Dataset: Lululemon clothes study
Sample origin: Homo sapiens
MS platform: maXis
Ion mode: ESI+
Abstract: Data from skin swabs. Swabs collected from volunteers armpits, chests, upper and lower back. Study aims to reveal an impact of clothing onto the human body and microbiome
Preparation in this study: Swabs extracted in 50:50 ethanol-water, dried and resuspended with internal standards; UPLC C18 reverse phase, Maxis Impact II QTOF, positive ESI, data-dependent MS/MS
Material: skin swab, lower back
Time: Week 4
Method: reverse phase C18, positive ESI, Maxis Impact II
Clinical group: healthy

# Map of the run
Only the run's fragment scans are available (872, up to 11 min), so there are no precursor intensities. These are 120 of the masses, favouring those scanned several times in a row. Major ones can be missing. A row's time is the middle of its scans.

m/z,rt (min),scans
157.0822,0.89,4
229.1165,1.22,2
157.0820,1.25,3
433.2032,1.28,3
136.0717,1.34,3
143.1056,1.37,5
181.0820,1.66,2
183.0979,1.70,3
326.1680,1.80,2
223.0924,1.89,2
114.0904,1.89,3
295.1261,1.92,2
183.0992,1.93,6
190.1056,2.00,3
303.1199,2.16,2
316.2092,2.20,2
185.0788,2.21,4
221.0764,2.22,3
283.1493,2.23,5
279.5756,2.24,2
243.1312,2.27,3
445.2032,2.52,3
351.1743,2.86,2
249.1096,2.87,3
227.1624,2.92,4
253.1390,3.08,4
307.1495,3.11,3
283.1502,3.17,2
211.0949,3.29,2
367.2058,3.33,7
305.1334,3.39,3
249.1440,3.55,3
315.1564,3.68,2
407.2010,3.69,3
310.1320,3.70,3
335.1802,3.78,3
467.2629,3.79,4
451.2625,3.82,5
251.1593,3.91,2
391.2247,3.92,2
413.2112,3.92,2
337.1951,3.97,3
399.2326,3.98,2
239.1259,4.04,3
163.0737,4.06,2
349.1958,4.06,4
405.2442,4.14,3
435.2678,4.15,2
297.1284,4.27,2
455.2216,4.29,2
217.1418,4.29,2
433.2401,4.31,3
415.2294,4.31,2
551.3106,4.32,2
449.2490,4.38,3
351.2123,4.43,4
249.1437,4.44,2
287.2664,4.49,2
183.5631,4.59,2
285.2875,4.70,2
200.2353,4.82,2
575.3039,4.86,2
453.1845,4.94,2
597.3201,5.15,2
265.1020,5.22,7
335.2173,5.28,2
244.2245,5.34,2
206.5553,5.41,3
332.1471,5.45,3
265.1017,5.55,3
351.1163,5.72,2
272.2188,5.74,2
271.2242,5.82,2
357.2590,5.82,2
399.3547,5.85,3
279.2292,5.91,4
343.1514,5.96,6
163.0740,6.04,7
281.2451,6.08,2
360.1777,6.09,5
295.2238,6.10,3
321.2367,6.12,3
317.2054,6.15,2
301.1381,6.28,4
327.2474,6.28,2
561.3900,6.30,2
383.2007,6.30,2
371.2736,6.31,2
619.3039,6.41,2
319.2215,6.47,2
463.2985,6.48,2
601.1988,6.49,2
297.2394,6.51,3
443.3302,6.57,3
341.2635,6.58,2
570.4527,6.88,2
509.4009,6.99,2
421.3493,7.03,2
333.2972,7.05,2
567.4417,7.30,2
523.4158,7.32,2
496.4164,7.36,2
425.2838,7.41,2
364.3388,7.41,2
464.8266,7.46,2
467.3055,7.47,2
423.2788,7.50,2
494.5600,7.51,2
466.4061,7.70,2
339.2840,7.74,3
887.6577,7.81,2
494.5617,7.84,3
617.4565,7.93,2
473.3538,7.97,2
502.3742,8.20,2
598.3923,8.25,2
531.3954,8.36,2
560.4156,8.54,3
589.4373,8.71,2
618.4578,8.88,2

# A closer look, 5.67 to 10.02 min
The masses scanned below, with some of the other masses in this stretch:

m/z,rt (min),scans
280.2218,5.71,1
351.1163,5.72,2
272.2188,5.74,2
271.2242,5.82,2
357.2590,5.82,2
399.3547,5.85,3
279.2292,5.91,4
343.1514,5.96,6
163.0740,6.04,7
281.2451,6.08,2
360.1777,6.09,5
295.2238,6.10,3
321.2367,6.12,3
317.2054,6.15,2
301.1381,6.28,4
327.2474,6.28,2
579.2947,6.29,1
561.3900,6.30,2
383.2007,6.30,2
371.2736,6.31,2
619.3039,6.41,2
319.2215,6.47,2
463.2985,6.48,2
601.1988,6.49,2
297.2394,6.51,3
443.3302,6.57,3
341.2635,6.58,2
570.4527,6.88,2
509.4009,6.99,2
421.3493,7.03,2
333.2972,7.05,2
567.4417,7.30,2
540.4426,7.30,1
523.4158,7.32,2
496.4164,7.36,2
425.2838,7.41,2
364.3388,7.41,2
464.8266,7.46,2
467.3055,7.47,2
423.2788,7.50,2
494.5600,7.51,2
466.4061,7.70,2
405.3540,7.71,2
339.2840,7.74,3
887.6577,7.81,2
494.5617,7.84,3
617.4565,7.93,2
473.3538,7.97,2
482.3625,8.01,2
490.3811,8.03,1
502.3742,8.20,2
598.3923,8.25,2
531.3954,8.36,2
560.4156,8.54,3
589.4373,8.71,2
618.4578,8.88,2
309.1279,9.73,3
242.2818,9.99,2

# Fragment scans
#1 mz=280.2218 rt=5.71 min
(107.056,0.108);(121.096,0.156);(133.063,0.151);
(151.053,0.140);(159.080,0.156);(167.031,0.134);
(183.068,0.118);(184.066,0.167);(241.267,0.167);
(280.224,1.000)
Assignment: Ion formula probably C15H31NNaO2+. Another ion of the same compound would help confirm this.

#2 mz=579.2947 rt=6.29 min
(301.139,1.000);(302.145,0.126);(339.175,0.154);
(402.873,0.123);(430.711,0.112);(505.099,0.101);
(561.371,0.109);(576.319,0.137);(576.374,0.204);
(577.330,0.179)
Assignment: Likely Dibutyl phthalate, CCCCOC(=O)c1ccccc1C(=O)OCCCC or a close isomer (C16H22O4, [2M+Na]+). Another ion of the same compound would help confirm this. Confidence 0.70.
Peak formulas, by exact mass:
301.139 C16H22NaO4+

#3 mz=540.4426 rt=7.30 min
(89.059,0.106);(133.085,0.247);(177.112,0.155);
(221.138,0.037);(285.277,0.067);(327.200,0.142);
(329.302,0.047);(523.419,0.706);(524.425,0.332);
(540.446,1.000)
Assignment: Tentatively CCCCCCCCCCCCCCOCCOCCOCCOCCOCCOCCOCCO or a related isomer (C28H58O8, [M+NH4]+). Confidence 0.63.
Peak formulas, by exact mass:
540.446 precursor
523.419 C28H59O8+ loss of NH3
327.200 C14H31O8+
285.277 C18H37O2+

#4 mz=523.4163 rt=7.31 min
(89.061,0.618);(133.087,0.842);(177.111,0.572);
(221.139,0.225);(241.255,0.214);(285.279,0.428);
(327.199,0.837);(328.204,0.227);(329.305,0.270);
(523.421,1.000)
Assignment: Appears at about the same time as scan 3, and the two masses fit one molecule, C28H58O8, as [M+NH4]+ there and [M+H]+ here. That would make the ion C28H59O8+.
Ranked candidates for C28H58O8 [M+H]+:
CCCCCCCCCCCCCCOCCOCCOCCOCCOCCOCCOCCO (45%)
other (55%)
Peak formulas, by exact mass:
523.421 precursor
329.305 C20H41O3+ loss of C8H18O5
327.199 C14H31O8+ loss of C14H28
285.279 C18H37O2+
241.255 C16H33O+

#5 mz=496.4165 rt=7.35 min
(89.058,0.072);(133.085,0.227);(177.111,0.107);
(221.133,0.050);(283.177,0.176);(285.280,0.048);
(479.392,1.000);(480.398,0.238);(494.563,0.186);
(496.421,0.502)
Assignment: Tentatively 3,6,9,12,15,18-Hexaoxadotriacontan-1-ol, CCCCCCCCCCCCCCOCCOCCOCCOCCOCCOCCO or a related isomer (C26H54O7, [M+NH4]+). Confidence 0.64.
Peak formulas, by exact mass:
496.421 precursor
479.392 C26H55O7+ loss of NH3
283.177 C12H27O7+

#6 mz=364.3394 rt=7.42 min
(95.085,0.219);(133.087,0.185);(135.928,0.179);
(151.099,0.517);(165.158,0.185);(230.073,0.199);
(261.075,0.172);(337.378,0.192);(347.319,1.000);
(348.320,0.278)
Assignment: Composition C20H46NO4+; not identified further. A better scan would help confirm this.

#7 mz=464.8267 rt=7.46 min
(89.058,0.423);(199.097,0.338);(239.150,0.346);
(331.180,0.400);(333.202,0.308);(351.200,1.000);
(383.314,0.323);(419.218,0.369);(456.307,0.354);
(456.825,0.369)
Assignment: By mass alone: 89.058 C4H9O2+. Often a marker: 89.058 (polyethylene glycol unit); isomers are possible. No formula scored well. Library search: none.

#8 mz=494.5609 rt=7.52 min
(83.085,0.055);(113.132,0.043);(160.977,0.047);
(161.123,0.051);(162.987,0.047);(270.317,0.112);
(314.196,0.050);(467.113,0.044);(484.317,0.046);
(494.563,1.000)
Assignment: Ion formula probably C34H72N+. A better scan would help confirm this.

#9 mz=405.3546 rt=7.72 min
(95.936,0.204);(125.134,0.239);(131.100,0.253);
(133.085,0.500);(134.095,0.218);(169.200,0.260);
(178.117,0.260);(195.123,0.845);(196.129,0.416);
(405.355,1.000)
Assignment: Ion formula probably C23H49O5+. Much of the strong signal is not assigned to this ion.

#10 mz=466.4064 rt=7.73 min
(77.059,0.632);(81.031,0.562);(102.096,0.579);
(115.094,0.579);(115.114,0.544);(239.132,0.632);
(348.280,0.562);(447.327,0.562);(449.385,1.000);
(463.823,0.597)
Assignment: Ion formula probably C25H56NO6+. A better scan would help confirm this.

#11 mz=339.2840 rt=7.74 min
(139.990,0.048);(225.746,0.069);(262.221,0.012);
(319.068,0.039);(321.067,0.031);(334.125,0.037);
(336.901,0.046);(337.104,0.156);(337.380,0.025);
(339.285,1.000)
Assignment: Composition C19H40NaO3+; not identified further. Another ion of the same compound would help confirm this.

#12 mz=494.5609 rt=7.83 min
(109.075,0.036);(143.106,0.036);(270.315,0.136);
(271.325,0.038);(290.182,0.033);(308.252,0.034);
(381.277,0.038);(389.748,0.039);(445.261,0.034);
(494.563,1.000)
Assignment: Ion formula probably C34H72N+. A better scan would help confirm this.

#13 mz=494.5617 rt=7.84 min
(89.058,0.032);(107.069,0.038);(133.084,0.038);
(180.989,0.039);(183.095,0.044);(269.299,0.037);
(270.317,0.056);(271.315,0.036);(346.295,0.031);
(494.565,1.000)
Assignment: Ion formula probably C34H72N+. A better scan would help confirm this.

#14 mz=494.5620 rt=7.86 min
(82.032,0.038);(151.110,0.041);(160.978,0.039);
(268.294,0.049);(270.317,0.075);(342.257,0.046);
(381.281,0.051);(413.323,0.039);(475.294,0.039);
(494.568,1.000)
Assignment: Ion formula probably C34H72N+. A better scan would help confirm this.

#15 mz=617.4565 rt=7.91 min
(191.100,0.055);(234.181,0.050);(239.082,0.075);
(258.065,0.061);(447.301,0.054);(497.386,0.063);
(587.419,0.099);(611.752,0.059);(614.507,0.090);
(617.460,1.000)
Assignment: Ion formula probably C32H66NaO9+. Another ion of the same compound would help confirm this.

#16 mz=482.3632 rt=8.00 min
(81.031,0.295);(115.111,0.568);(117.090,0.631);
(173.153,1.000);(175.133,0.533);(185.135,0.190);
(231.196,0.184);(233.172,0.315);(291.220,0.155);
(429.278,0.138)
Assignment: Ranked ion formulas (unconfirmed): C24H53NO6P+, score 0.11. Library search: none.

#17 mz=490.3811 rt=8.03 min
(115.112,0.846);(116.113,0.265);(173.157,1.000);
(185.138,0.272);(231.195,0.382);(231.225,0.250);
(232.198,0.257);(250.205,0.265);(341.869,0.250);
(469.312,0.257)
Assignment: No formula scored well. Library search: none.

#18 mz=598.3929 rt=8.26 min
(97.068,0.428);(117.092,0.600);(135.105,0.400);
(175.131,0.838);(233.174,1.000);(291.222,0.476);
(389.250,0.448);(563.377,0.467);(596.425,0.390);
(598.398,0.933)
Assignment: Ranked ion formulas (unconfirmed): C32H56NO9+, score 0.15. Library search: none.

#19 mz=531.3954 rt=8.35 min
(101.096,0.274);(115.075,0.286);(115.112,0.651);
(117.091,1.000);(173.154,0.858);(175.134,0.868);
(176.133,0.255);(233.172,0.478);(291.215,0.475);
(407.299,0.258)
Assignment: No formula scored well. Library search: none.

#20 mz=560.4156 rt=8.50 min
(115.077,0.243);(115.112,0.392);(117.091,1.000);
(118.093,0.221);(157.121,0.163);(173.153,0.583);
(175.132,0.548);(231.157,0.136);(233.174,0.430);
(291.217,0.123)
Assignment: Ranked ion formulas (unconfirmed): C30H58NO8+, score 0.37. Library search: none.

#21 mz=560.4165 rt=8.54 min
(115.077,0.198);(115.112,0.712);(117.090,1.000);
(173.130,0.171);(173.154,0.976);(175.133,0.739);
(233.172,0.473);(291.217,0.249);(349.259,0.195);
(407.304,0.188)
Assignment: By mass alone: 115.077 C6H11O2+. No formula scored well. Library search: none.

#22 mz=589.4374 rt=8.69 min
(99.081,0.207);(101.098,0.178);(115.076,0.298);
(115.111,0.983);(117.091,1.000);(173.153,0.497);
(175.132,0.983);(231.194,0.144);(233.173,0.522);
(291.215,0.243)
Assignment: No formula scored well. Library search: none.

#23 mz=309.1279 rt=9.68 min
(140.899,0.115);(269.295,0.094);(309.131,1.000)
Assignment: Ion formula probably C14H22NaO6+. Another ion of the same compound would help confirm this.

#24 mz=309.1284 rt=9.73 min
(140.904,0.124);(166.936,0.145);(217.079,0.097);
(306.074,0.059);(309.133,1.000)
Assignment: Ion formula probably C14H22NaO6+. Another ion of the same compound would help confirm this.

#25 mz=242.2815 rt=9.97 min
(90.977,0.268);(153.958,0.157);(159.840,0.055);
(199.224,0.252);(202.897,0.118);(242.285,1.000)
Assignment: Ion formula probably C16H36N+. A better scan would help confirm this.

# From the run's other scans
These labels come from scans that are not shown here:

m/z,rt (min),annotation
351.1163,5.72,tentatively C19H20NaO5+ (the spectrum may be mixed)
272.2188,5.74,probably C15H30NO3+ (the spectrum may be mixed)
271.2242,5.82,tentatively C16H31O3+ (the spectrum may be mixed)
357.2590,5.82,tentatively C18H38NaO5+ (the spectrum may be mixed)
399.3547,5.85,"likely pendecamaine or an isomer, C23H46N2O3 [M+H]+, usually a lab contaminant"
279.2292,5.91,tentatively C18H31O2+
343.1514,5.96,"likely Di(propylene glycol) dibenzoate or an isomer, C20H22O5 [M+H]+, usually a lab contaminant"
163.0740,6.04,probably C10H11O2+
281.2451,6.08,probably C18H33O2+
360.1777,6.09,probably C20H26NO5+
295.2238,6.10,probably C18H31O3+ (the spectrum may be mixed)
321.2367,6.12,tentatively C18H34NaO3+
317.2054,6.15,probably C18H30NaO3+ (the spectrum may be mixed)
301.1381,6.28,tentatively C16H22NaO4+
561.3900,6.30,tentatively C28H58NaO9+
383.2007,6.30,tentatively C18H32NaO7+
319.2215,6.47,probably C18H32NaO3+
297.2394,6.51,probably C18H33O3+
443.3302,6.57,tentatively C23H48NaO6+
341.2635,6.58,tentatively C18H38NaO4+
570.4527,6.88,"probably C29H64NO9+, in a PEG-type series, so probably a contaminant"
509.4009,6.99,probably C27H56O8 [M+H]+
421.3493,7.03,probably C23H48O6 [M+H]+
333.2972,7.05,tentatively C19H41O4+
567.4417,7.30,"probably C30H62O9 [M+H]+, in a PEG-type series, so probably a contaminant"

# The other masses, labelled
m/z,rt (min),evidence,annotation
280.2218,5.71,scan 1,tentatively C15H31NNaO2+
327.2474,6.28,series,"probably a PEG-type polymer or detergent, one of a series with steps of C2H4O"
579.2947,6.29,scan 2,"likely Dibutyl phthalate or an isomer, C16H22O4 [2M+Na]+, usually a lab contaminant"
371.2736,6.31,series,"probably a PEG-type polymer or detergent, one of a series with steps of C2H4O"
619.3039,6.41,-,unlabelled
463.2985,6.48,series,"probably a PEG-type polymer or detergent, one of a series with steps of C2H4O"
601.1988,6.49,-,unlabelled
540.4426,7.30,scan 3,"tentatively CCCCCCCCCCCCCCOCCOCCOCCOCCOCCOCCOCCO or an isomer, C28H58O8 [M+NH4]+, usually a lab contaminant"
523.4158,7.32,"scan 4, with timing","probably [M+H]+ of the molecule that gives 540.4426 (tentatively CCCCCCCCCCCCCCOCCOCCOCCOCCOCCOCCOCCO or an isomer), usually a lab contaminant"
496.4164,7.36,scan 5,"tentatively 3,6,9,12,15,18-Hexaoxadotriacontan-1-ol or an isomer, C26H54O7 [M+NH4]+, usually a lab contaminant"
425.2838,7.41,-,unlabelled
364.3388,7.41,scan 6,"probably C20H46NO4+, in a PEG-type series, so probably a contaminant"
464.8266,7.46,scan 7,unlabelled
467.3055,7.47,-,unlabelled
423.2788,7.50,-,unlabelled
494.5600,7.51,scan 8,tentatively C34H72N+
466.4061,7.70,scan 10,tentatively C25H56NO6+
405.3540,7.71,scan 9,"tentatively C23H49O5+ (the spectrum may be mixed), in a PEG-type series, so probably a contaminant"
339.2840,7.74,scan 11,probably C19H40NaO3+
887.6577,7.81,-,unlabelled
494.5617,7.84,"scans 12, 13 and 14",tentatively C34H72N+
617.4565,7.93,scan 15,tentatively C32H66NaO9+
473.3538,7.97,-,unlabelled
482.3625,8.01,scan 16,unlabelled
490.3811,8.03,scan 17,unlabelled
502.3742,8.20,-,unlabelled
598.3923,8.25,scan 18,unlabelled
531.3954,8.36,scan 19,unlabelled
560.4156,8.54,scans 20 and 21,unlabelled
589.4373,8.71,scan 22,unlabelled
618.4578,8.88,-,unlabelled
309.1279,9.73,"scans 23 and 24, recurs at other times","tentatively C14H22NaO6+ (perhaps background, or a peak's tail)"
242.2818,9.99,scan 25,tentatively C16H36N+

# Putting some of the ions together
- At 7.30 min, 2 masses probably come from one molecule, tentatively CCCCCCCCCCCCCCOCCOCCOCCOCCOCCOCCOCCO or an isomer (C28H58O8), usually a lab contaminant: 540.4426 [M+NH4]+ and 523.4158 [M+H]+.